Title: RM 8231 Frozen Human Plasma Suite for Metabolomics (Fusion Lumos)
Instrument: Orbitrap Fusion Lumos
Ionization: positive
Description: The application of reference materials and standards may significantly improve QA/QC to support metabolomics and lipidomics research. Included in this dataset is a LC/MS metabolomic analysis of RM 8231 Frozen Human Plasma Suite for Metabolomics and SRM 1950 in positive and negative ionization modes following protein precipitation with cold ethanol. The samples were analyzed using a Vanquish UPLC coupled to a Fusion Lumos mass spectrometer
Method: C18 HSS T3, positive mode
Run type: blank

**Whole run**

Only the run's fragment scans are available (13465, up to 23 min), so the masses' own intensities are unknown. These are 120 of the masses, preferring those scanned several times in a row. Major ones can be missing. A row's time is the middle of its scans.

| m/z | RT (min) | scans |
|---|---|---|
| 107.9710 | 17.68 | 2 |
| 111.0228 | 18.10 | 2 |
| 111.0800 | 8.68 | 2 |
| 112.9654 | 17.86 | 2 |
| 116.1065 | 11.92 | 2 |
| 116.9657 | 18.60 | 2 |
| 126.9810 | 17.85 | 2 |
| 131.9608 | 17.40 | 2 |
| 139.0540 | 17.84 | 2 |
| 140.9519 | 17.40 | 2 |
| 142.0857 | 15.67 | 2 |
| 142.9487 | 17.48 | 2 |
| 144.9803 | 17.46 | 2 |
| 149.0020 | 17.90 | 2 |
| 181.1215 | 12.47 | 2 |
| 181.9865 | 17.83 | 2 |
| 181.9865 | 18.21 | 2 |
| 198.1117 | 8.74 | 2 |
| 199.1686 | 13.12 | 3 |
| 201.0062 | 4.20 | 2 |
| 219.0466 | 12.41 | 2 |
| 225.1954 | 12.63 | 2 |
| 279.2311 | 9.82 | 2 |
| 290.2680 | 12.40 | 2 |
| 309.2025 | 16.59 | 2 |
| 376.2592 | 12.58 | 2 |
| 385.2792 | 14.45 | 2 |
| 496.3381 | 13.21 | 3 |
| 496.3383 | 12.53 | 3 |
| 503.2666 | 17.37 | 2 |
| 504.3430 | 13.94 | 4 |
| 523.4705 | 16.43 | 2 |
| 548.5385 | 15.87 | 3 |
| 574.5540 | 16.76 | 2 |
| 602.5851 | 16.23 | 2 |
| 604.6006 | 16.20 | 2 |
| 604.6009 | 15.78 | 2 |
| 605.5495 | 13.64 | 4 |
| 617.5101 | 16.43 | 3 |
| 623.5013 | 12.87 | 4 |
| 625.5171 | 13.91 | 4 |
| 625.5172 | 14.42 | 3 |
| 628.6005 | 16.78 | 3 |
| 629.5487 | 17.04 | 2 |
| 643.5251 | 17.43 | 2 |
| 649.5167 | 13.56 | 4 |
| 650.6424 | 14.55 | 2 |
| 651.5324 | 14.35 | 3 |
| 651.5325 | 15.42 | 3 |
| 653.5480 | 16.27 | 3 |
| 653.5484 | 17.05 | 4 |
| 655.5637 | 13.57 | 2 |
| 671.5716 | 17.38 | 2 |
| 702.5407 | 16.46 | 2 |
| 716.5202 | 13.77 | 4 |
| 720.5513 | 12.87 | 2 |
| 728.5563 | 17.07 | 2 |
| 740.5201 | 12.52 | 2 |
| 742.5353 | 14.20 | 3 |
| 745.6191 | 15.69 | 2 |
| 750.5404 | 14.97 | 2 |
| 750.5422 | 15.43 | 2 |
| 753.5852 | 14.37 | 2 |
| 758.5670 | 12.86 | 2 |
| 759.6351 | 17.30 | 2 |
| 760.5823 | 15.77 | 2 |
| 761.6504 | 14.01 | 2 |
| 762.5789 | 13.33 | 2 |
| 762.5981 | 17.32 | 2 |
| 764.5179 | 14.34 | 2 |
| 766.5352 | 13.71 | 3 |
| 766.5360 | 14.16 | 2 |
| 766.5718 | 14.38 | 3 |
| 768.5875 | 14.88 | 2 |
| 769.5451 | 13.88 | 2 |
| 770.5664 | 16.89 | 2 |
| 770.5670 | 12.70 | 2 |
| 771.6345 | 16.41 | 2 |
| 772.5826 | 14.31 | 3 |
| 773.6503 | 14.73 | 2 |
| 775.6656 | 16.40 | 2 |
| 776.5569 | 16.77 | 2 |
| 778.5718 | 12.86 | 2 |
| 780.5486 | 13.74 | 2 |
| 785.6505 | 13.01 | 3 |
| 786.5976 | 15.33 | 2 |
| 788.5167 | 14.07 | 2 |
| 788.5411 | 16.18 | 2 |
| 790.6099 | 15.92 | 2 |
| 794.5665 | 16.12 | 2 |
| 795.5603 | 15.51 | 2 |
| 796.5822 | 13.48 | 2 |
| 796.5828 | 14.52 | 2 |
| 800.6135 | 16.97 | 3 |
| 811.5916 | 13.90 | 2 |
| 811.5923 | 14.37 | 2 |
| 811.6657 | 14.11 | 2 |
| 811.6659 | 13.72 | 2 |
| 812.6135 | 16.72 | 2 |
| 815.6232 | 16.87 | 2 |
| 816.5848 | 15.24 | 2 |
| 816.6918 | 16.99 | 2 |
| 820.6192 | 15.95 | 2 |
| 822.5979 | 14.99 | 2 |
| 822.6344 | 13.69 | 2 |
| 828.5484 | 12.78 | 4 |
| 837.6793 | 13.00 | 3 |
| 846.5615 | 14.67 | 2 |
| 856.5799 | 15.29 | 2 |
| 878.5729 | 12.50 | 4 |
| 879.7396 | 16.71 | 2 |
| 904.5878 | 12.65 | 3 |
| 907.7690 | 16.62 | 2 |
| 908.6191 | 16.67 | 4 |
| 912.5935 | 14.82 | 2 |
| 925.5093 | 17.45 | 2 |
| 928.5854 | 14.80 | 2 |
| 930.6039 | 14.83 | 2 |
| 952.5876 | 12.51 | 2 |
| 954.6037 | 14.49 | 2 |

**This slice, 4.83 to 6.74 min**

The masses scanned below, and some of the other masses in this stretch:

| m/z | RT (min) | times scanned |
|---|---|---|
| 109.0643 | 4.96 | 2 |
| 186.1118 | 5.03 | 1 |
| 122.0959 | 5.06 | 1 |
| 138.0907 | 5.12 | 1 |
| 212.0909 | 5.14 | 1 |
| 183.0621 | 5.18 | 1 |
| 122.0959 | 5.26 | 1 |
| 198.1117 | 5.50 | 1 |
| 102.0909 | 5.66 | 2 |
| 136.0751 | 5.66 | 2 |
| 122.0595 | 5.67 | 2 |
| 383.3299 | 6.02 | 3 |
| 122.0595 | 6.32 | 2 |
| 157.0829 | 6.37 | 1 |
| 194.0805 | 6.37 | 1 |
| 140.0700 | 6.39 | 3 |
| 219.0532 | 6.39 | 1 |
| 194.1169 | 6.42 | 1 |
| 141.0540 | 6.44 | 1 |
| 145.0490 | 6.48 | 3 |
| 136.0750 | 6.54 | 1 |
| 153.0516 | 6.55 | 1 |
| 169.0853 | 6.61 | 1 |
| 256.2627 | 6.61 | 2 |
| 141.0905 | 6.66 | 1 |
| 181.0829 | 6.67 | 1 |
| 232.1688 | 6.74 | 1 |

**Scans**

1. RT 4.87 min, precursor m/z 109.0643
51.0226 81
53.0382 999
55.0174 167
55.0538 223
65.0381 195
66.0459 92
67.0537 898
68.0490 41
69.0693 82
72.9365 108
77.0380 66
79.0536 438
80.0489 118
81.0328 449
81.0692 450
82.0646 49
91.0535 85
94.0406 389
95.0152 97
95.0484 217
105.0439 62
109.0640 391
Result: Composition C7H9O+; not identified further.
Peak assignments:
  109.0640 precursor
  95.0484 C6H7O+ (loss of CH2)
  94.0406 C6H6O+•
  91.0535 C7H7+ (loss of H2O)
  81.0692 C6H9+ (loss of CO)
  81.0328 C5H5O+ (loss of C2H4)
  79.0536 C6H7+ (loss of CH2O)
  77.0380 C6H5+ (loss of CH4O)
  67.0537 C5H7+ (loss of C2H2O)
  65.0381 C5H5+ (loss of C2H4O)
  55.0538 C4H7+ (loss of C3H2O)
  55.0174 C3H3O+ (loss of C4H6)
  53.0382 C4H5+ (loss of C3H4O)
  51.0226 C4H3+ (loss of C3H6O)

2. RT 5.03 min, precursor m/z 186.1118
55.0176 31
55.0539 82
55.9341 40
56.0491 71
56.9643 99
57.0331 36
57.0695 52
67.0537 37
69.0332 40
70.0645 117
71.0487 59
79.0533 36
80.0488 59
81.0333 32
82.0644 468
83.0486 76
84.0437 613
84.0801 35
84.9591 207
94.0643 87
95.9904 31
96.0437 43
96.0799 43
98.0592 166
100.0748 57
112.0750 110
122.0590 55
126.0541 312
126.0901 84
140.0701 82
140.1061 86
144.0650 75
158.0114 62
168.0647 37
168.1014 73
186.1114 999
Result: Composition C9H16NO3+; not identified further.
Peak assignments:
  186.1114 precursor
  168.1014 C9H14NO2+ (loss of H2O)
  144.0650 C6H10NO3+ (loss of C3H6)
  140.1061 C8H14NO+ (loss of CH2O2)
  140.0701 C7H10NO2+ (loss of C2H6O)
  126.0901 C7H12NO+ (loss of C2H4O2)
  126.0541 C6H8NO2+ (loss of C3H8O)
  122.0590 C7H8NO+
  112.0750 C6H10NO+ (loss of C3H6O2)
  100.0748 C5H10NO+ (loss of C4H6O2)
  98.0592 C5H8NO+ (loss of C4H8O2)
  96.0799 C6H10N+ (loss of C3H6O3)
  96.0437 C5H6NO+ (loss of C4H10O2)
  94.0643 C6H8N+ (loss of C3H8O3)
  84.0801 C5H10N+
  84.0437 C4H6NO+
  83.0486 C5H7O+
  82.0644 C5H8N+
  81.0333 C5H5O+
  80.0488 C5H6N+
  79.0533 C6H7+
  71.0487 C4H7O+
  70.0645 C4H8N+
  69.0332 C4H5O+
  67.0537 C5H7+
  57.0695 C4H9+
  57.0331 C3H5O+
  56.0491 C3H6N+
  55.0539 C4H7+
  55.0176 C3H3O+

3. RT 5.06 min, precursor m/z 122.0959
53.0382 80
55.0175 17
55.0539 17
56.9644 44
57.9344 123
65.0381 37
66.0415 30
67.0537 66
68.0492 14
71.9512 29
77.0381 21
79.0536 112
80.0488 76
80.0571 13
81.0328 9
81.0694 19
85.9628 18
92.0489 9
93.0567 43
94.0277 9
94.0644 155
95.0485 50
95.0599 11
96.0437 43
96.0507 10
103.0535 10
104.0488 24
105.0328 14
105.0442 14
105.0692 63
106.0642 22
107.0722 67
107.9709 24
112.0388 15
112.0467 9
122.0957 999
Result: Composition C8H12N+; not identified further.
Peak assignments:
  122.0957 precursor
  107.0722 C7H9N+•
  106.0642 C7H8N+ (loss of CH4)
  105.0692 C8H9+ (loss of NH3)
  94.0644 C6H8N+ (loss of C2H4)
  93.0567 C6H7N+•
  92.0489 C6H6N+ (loss of C2H6)
  81.0694 C6H9+ (loss of C2H3N)
  80.0488 C5H6N+ (loss of C3H6)
  79.0536 C6H7+ (loss of C2H5N)
  77.0381 C6H5+ (loss of C2H7N)
  68.0492 C4H6N+ (loss of C4H6)
  67.0537 C5H7+ (loss of C3H5N)
  65.0381 C5H5+ (loss of C3H7N)
  55.0539 C4H7+ (loss of C4H5N)
  53.0382 C4H5+ (loss of C4H7N)

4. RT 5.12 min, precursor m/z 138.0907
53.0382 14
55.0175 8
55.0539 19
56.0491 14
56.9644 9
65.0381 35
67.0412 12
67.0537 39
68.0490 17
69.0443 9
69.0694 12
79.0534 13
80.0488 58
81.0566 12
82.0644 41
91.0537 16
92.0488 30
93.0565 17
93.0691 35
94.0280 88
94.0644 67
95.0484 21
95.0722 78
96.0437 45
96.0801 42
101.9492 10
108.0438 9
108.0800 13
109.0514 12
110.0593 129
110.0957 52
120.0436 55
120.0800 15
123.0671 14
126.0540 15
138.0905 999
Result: Composition C8H12NO+; not identified further.
Peak assignments:
  138.0905 precursor
  123.0671 C7H9NO+•
  120.0800 C8H10N+ (loss of H2O)
  110.0957 C7H12N+ (loss of CO)
  110.0593 C6H8NO+ (loss of C2H4)
  108.0800 C7H10N+ (loss of CH2O)
  108.0438 C6H6NO+ (loss of C2H6)
  96.0801 C6H10N+ (loss of C2H2O)
  96.0437 C5H6NO+ (loss of C3H6)
  95.0484 C6H7O+ (loss of C2H5N)
  94.0644 C6H8N+ (loss of C2H4O)
  94.0280 C5H4NO+ (loss of C3H8)
  93.0691 C7H9+ (loss of CH3NO)
  93.0565 C6H7N+•
  92.0488 C6H6N+ (loss of C2H6O)
  91.0537 C7H7+ (loss of CH5NO)
  82.0644 C5H8N+ (loss of C3H4O)
  80.0488 C5H6N+ (loss of C3H6O)
  79.0534 C6H7+ (loss of C2H5NO)
  69.0694 C5H9+ (loss of C3H3NO)
  68.0490 C4H6N+ (loss of C4H6O)
  67.0537 C5H7+ (loss of C3H5NO)
  65.0381 C5H5+ (loss of C3H7NO)
  56.0491 C3H6N+ (loss of C5H6O)
  55.0539 C4H7+ (loss of C4H5NO)
  55.0175 C3H3O+ (loss of C5H9N)
  53.0382 C4H5+ (loss of C4H7NO)

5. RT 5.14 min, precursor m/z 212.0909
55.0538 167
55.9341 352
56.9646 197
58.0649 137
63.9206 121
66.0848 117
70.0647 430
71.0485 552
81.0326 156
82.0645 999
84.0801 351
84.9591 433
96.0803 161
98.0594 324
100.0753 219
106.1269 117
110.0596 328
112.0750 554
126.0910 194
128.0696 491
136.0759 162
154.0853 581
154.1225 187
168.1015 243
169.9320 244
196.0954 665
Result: Composition C10H14NO4+; not identified further.
Peak assignments:
  168.1015 C9H14NO2+ (loss of CO2)
  154.0853 C8H12NO2+ (loss of C2H2O2)
  128.0696 C6H10NO2+ (loss of C4H4O2)
  126.0910 C7H12NO+ (loss of C3H2O3)
  112.0750 C6H10NO+
  110.0596 C6H8NO+
  100.0753 C5H10NO+
  98.0594 C5H8NO+
  96.0803 C6H10N+
  84.0801 C5H10N+
  82.0645 C5H8N+
  81.0326 C5H5O+
  71.0485 C4H7O+
  70.0647 C4H8N+
  58.0649 C3H8N+
  55.0538 C4H7+

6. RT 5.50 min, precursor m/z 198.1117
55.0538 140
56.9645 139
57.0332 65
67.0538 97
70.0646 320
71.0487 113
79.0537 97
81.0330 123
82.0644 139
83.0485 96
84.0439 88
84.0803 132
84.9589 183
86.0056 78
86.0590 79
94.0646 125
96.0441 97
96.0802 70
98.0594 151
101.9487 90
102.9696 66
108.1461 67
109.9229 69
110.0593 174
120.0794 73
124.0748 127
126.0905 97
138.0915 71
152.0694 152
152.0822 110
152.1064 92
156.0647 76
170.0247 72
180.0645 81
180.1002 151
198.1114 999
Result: Composition C10H16NO3+; not identified further.
Peak assignments:
  198.1114 precursor
  180.1002 C10H14NO2+ (loss of H2O)
  156.0647 C7H10NO3+ (loss of C3H6)
  152.1064 C9H14NO+ (loss of CH2O2)
  152.0822 C9H12O2+•
  152.0694 C8H10NO2+ (loss of C2H6O)
  126.0905 C7H12NO+ (loss of C3H4O2)
  124.0748 C7H10NO+ (loss of C3H6O2)
  120.0794 C8H10N+ (loss of C2H6O3)
  110.0593 C6H8NO+ (loss of C4H8O2)
  98.0594 C5H8NO+
  96.0802 C6H10N+
  96.0441 C5H6NO+
  94.0646 C6H8N+
  86.0590 C4H8NO+
  84.0803 C5H10N+
  84.0439 C4H6NO+
  83.0485 C5H7O+
  82.0644 C5H8N+
  81.0330 C5H5O+
  79.0537 C6H7+
  71.0487 C4H7O+
  70.0646 C4H8N+
  67.0538 C5H7+
  57.0332 C3H5O+
  55.0538 C4H7+

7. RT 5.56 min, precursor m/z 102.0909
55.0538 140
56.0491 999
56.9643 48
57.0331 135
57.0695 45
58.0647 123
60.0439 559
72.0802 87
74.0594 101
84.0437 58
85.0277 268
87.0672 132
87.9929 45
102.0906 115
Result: Composition C5H12NO+; not identified further. May be an in-source fragment.
Peak assignments:
  102.0906 precursor
  74.0594 C3H8NO+ (loss of C2H4)
  72.0802 C4H10N+ (loss of CH2O)
  60.0439 C2H6NO+ (loss of C3H6)
  58.0647 C3H8N+ (loss of C2H4O)
  57.0695 C4H9+ (loss of CH3NO)
  57.0331 C3H5O+ (loss of C2H7N)
  56.0491 C3H6N+ (loss of C2H6O)
  55.0538 C4H7+ (loss of CH5NO)

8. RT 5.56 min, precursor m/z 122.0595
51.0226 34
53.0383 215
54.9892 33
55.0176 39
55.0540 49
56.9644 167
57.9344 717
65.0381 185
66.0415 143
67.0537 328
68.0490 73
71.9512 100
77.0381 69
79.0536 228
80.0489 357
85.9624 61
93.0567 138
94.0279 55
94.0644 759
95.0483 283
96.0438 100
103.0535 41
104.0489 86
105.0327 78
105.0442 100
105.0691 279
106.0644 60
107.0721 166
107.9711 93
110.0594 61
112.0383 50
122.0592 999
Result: Composition C7H8NO+; not identified further.
Peak assignments:
  122.0592 precursor
  105.0327 C7H5O+ (loss of NH3)
  104.0489 C7H6N+ (loss of H2O)
  96.0438 C5H6NO+ (loss of C2H2)
  95.0483 C6H7O+ (loss of HCN)
  94.0644 C6H8N+ (loss of CO)
  94.0279 C5H4NO+ (loss of C2H4)
  93.0567 C6H7N+•
  80.0489 C5H6N+ (loss of C2H2O)
  79.0536 C6H7+ (loss of HNCO)
  77.0381 C6H5+ (loss of CH3NO)
  68.0490 C4H6N+ (loss of C3H2O)
  67.0537 C5H7+ (loss of C2HNO)
  65.0381 C5H5+ (loss of C2H3NO)
  55.0540 C4H7+ (loss of C3HNO)
  55.0176 C3H3O+ (loss of C4H5N)
  53.0383 C4H5+ (loss of C3H3NO)
  51.0226 C4H3+ (loss of C3H5NO)

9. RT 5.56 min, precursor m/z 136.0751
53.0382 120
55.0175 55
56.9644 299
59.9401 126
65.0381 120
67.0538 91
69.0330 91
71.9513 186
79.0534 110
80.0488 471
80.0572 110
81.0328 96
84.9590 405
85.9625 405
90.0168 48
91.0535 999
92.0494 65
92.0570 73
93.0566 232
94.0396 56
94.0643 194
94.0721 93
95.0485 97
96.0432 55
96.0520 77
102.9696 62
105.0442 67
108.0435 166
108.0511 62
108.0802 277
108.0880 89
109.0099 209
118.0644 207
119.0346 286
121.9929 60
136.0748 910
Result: Composition C8H10NO+; not identified further.
Peak assignments:
  136.0748 precursor
  118.0644 C8H8N+ (loss of H2O)
  108.0802 C7H10N+ (loss of CO)
  108.0435 C6H6NO+ (loss of C2H4)
  96.0432 C5H6NO+ (loss of C3H4)
  95.0485 C6H7O+ (loss of C2H3N)
  94.0643 C6H8N+ (loss of C2H2O)
  92.0494 C6H6N+ (loss of C2H4O)
  91.0535 C7H7+ (loss of CH3NO)
  81.0328 C5H5O+ (loss of C3H5N)
  80.0488 C5H6N+ (loss of C3H4O)
  79.0534 C6H7+ (loss of C2H3NO)
  69.0330 C4H5O+ (loss of C4H5N)
  67.0538 C5H7+ (loss of C3H3NO)
  65.0381 C5H5+ (loss of C3H5NO)
  55.0175 C3H3O+ (loss of C5H7N)
  53.0382 C4H5+ (loss of C4H5NO)

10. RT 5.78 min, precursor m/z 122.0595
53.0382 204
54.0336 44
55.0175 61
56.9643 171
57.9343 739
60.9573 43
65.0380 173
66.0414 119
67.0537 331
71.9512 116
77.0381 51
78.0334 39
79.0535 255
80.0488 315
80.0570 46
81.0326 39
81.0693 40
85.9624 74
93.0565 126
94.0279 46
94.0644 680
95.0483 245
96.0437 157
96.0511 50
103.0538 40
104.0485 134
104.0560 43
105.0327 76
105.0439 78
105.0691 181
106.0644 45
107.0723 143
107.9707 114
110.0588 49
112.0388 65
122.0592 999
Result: Composition C7H8NO+; not identified further.
Peak assignments:
  122.0592 precursor
  105.0327 C7H5O+ (loss of NH3)
  104.0485 C7H6N+ (loss of H2O)
  96.0437 C5H6NO+ (loss of C2H2)
  95.0483 C6H7O+ (loss of HCN)
  94.0644 C6H8N+ (loss of CO)
  94.0279 C5H4NO+ (loss of C2H4)
  93.0565 C6H7N+•
  81.0326 C5H5O+ (loss of C2H3N)
  80.0488 C5H6N+ (loss of C2H2O)
  79.0535 C6H7+ (loss of HNCO)
  78.0334 C5H4N+ (loss of C2H4O)
  77.0381 C6H5+ (loss of CH3NO)
  67.0537 C5H7+ (loss of C2HNO)
  65.0380 C5H5+ (loss of C2H3NO)
  55.0175 C3H3O+ (loss of C4H5N)
  54.0336 C3H4N+ (loss of C4H4O)
  53.0382 C4H5+ (loss of C3H3NO)

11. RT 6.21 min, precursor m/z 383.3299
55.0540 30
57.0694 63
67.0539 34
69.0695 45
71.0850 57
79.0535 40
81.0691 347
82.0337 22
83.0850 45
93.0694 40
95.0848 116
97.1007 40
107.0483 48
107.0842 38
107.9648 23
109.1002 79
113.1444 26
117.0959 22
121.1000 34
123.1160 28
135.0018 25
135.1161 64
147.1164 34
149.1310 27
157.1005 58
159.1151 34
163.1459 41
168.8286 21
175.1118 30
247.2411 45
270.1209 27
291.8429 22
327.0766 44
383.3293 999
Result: Composition C27H43O+; not identified further. Likely class: Steroids and steroid derivatives.
Peak assignments:
  383.3293 precursor
  247.2411 C18H31+
  159.1151 C12H15+
  157.1005 C12H13+
  149.1310 C11H17+
  147.1164 C11H15+
  135.1161 C10H15+
  123.1160 C9H15+
  121.1000 C9H13+
  109.1002 C8H13+
  107.0842 C8H11+
  107.0483 C7H7O+
  97.1007 C7H13+
  95.0848 C7H11+
  93.0694 C7H9+
  83.0850 C6H11+
  81.0691 C6H9+
  79.0535 C6H7+
  71.0850 C5H11+
  69.0695 C5H9+
  67.0539 C5H7+
  57.0694 C4H9+
  55.0540 C4H7+
Ranked candidates for C27H42O [M+H]+:
  CC(C)CCCC(C)C1CCC2C3CCC4=CC(=O)C=CC4(C)C3CCC12C, p=0.15
  3,5-cholestadien-7-one, CC(C)CCCC(C)C1CCC2C3C(=O)C=C4C=CCCC4(C)C3CCC12C, p=0.11
  something else, p=0.74

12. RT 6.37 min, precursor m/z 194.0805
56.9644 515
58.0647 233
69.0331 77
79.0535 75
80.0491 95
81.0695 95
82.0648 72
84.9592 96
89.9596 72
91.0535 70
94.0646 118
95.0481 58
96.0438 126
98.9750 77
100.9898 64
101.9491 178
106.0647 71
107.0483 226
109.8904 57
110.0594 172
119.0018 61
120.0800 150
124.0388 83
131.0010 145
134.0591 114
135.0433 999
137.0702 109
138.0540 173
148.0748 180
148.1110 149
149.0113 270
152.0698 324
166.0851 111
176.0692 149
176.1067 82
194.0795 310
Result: Composition C10H12NO3+; not identified further.
Peak assignments:
  194.0795 precursor
  176.0692 C10H10NO2+ (loss of H2O)
  166.0851 C9H12NO2+ (loss of CO)
  152.0698 C8H10NO2+ (loss of C2H2O)
  148.0748 C9H10NO+ (loss of CH2O2)
  138.0540 C7H8NO2+ (loss of C3H4O)
  135.0433 C8H7O2+ (loss of C2H5NO)
  134.0591 C8H8NO+ (loss of C2H4O2)
  124.0388 C6H6NO2+ (loss of C4H6O)
  120.0800 C8H10N+ (loss of C2H2O3)
  110.0594 C6H8NO+ (loss of C4H4O2)
  107.0483 C7H7O+ (loss of C3H5NO2)
  106.0647 C7H8N+ (loss of C3H4O3)
  96.0438 C5H6NO+ (loss of C5H6O2)
  95.0481 C6H7O+ (loss of C4H5NO2)
  94.0646 C6H8N+
  91.0535 C7H7+
  82.0648 C5H8N+
  81.0695 C6H9+
  80.0491 C5H6N+
  79.0535 C6H7+
  69.0331 C4H5O+
  58.0647 C3H8N+
Ranked candidates for C10H11NO3 [M+H]+:
  N-[(E)-2-(2,5-dihydroxyphenyl)ethenyl]acetamide, CC(=O)NC=Cc1cc(O)ccc1O, p=0.15
  N-[(E)-2-(2,5-dihydroxyphenyl)ethenyl]-N-methylformamide, CN(C=O)C=Cc1cc(O)ccc1O, p=0.11
  N-acetyldopamine quinone methide, CC(=O)NCC=C1C=CC(=O)C(O)=C1, p=0.06
  N-acetyl-alpha-phenylglycine, CC(=O)NC(C(=O)O)c1ccccc1, p=0.04
  something else, p=0.64

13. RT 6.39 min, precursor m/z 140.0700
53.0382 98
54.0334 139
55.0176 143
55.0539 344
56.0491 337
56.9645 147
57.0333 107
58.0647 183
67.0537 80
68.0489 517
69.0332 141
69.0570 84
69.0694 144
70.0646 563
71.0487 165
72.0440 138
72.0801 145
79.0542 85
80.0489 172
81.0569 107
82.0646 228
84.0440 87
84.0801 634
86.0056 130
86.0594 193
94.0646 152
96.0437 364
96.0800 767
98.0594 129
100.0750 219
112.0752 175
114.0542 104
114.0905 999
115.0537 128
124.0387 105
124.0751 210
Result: Composition C7H10NO2+; not identified further.
Peak assignments:
  124.0387 C6H6NO2+ (loss of CH4)
  114.0542 C5H8NO2+ (loss of C2H2)
  112.0752 C6H10NO+ (loss of CO)
  98.0594 C5H8NO+ (loss of C2H2O)
  96.0800 C6H10N+ (loss of CO2)
  96.0437 C5H6NO+ (loss of C2H4O)
  94.0646 C6H8N+ (loss of CH2O2)
  86.0594 C4H8NO+ (loss of C3H2O)
  84.0801 C5H10N+ (loss of C2O2)
  84.0440 C4H6NO+ (loss of C3H4O)
  82.0646 C5H8N+ (loss of C2H2O2)
  80.0489 C5H6N+ (loss of C2H4O2)
  79.0542 C6H7+ (loss of CH3NO2)
  72.0440 C3H6NO+ (loss of C4H4O)
  71.0487 C4H7O+ (loss of C3H3NO)
  70.0646 C4H8N+ (loss of C3H2O2)
  69.0694 C5H9+ (loss of C2HNO2)
  69.0332 C4H5O+ (loss of C3H5NO)
  68.0489 C4H6N+ (loss of C3H4O2)
  67.0537 C5H7+ (loss of C2H3NO2)
  58.0647 C3H8N+ (loss of C4H2O2)
  57.0333 C3H5O+ (loss of C4H5NO)
  56.0491 C3H6N+ (loss of C4H4O2)
  55.0539 C4H7+ (loss of C3H3NO2)
  55.0176 C3H3O+ (loss of C4H7NO)
  54.0334 C3H4N+ (loss of C4H6O2)
  53.0382 C4H5+ (loss of C3H5NO2)

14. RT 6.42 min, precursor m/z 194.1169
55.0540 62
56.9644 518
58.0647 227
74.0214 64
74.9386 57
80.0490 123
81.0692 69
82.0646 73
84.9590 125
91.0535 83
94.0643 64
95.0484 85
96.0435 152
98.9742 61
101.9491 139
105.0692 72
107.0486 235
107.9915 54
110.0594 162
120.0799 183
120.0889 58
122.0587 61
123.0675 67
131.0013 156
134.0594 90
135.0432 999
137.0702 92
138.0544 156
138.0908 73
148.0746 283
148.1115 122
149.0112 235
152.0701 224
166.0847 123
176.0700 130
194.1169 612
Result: C11H16NO2+; most likely C11H15NO2 as [M+H]+. No structure assigned.
Peak assignments:
  194.1169 precursor
  166.0847 C9H12NO2+ (loss of C2H4)
  152.0701 C8H10NO2+ (loss of C3H6)
  148.1115 C10H14N+ (loss of CH2O2)
  148.0746 C9H10NO+ (loss of C2H6O)
  138.0908 C8H12NO+ (loss of C3H4O)
  138.0544 C7H8NO2+ (loss of C4H8)
  135.0432 C8H7O2+ (loss of C3H9N)
  134.0594 C8H8NO+ (loss of C3H8O)
  122.0587 C7H8NO+ (loss of C4H8O)
  120.0799 C8H10N+ (loss of C3H6O2)
  110.0594 C6H8NO+ (loss of C5H8O)
  107.0486 C7H7O+ (loss of C4H9NO)
  105.0692 C8H9+ (loss of C3H7NO2)
  96.0435 C5H6NO+ (loss of C6H10O)
  95.0484 C6H7O+ (loss of C5H9NO)
  94.0643 C6H8N+
  91.0535 C7H7+
  82.0646 C5H8N+
  81.0692 C6H9+
  80.0490 C5H6N+
  58.0647 C3H8N+
  55.0540 C4H7+

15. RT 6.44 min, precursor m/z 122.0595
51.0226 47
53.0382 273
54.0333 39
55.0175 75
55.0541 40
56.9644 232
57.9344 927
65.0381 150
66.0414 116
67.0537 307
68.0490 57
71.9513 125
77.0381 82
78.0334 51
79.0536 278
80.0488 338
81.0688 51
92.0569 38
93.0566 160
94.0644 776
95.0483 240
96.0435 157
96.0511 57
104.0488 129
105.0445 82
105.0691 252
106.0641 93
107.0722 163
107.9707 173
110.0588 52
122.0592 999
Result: Composition C7H8NO+; not identified further.
Peak assignments:
  122.0592 precursor
  104.0488 C7H6N+ (loss of H2O)
  96.0435 C5H6NO+ (loss of C2H2)
  95.0483 C6H7O+ (loss of HCN)
  94.0644 C6H8N+ (loss of CO)
  93.0566 C6H7N+•
  80.0488 C5H6N+ (loss of C2H2O)
  79.0536 C6H7+ (loss of HNCO)
  78.0334 C5H4N+ (loss of C2H4O)
  77.0381 C6H5+ (loss of CH3NO)
  68.0490 C4H6N+ (loss of C3H2O)
  67.0537 C5H7+ (loss of C2HNO)
  65.0381 C5H5+ (loss of C2H3NO)
  55.0541 C4H7+ (loss of C3HNO)
  55.0175 C3H3O+ (loss of C4H5N)
  54.0333 C3H4N+ (loss of C4H4O)
  53.0382 C4H5+ (loss of C3H3NO)
  51.0226 C4H3+ (loss of C3H5NO)

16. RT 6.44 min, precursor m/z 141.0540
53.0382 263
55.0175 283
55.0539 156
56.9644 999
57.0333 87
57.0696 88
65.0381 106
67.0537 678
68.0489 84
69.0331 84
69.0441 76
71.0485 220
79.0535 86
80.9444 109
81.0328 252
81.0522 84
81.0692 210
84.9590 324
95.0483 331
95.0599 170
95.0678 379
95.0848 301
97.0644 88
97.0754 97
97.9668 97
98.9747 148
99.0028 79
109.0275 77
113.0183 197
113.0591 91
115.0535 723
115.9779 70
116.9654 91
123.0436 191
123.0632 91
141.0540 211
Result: Tentative composition C7H9O3+.

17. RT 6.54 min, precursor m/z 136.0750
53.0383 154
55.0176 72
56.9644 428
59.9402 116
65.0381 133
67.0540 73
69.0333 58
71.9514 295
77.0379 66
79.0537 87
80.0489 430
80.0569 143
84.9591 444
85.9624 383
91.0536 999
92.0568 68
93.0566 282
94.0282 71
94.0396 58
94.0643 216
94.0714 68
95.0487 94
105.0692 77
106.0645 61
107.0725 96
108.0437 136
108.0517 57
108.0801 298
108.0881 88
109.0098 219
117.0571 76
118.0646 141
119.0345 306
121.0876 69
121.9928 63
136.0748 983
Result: Composition C8H10NO+; not identified further.

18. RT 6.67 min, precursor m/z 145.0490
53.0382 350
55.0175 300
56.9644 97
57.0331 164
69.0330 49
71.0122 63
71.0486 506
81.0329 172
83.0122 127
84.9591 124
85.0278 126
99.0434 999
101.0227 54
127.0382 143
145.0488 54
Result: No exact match. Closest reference: Monomethyl glutaric acid, COC(=O)CCCC(=O)O ([M+H-H2O]+ 129.0546), shifted by +15.9949 (+O). Ion formula C6H9O4+. The formula is firmer than the structure.
Peak assignments:
  145.0488 precursor
  127.0382 C6H7O3+ (loss of H2O)
  101.0227 C4H5O3+ (loss of C2H4O)
  99.0434 C5H7O2+ (loss of CH2O2)
  85.0278 C4H5O2+ (loss of C2H4O2)
  81.0329 C5H5O+ (loss of CH2O2 + H2O)
  71.0486 C4H7O+ (loss of C2H2O3)
  71.0122 C3H3O2+ (loss of C3H6O2)
  69.0330 C4H5O+ (loss of C2H4O3)
  57.0331 C3H5O+ (loss of C3H4O3)
  55.0175 C3H3O+ (loss of C3H6O3)
  53.0382 C4H5+ (loss of C2H4O4)

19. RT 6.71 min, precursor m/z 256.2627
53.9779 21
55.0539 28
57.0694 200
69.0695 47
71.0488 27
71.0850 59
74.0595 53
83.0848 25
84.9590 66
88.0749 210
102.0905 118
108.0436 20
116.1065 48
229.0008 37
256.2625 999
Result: [M+H]+ of Palmitamide (C16H33NO); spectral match. CCCCCCCCCCCCCCCC(N)=O Branching and double-bond position are not determined by this spectrum. Compound class: Lipids and lipid-like molecules > Fatty Acyls.
Peak assignments:
  256.2625 precursor
  116.1065 C6H14NO+
  102.0905 C5H12NO+
  88.0749 C4H10NO+
  83.0848 C6H11+
  74.0595 C3H8NO+
  71.0850 C5H11+
  71.0488 C4H7O+
  69.0695 C5H9+
  57.0694 C4H9+
  55.0539 C4H7+

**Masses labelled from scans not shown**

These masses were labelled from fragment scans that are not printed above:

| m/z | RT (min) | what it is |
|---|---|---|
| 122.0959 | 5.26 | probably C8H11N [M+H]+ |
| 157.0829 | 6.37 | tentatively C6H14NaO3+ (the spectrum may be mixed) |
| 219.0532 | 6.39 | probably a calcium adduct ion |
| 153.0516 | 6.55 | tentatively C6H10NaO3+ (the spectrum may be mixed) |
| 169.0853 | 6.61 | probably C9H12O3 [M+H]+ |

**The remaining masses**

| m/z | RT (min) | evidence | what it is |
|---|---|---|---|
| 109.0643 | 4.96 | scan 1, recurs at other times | C7H9O+ (perhaps background, or a peak's tail) |
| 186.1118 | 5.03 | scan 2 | C9H16NO3+ |
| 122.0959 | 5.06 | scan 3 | C8H12N+ |
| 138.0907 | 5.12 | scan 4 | C8H12NO+ |
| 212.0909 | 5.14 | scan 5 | C10H14NO4+ |
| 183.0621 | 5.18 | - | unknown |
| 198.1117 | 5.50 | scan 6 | C10H16NO3+ |
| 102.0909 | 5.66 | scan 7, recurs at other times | C5H12NO+ (perhaps background, or a peak's tail) |
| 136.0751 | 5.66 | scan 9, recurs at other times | C8H10NO+ (perhaps background, or a peak's tail) |
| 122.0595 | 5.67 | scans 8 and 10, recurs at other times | C7H8NO+ (perhaps background, or a peak's tail) |
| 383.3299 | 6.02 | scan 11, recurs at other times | C27H43O+ (perhaps background, or a peak's tail) |
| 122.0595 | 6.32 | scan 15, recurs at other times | C7H8NO+ (perhaps background, or a peak's tail) |
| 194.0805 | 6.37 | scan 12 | C10H12NO3+ |
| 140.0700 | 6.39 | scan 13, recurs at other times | C7H10NO2+ (perhaps background, or a peak's tail) |
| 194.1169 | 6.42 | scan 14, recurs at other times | probably C11H15NO2 [M+H]+ (perhaps background, or a peak's tail) |
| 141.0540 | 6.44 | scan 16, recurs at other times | tentatively C7H9O3+ (perhaps background, or a peak's tail) |
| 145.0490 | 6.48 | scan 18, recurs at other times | C6H9O4+ (perhaps background, or a peak's tail) |
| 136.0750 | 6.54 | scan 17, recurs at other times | probably C8H10NO+ (perhaps background, or a peak's tail) |
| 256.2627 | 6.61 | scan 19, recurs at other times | putatively Palmitamide or an isomer, C16H33NO [M+H]+, usually a lab contaminant (perhaps background, or a peak's tail) |
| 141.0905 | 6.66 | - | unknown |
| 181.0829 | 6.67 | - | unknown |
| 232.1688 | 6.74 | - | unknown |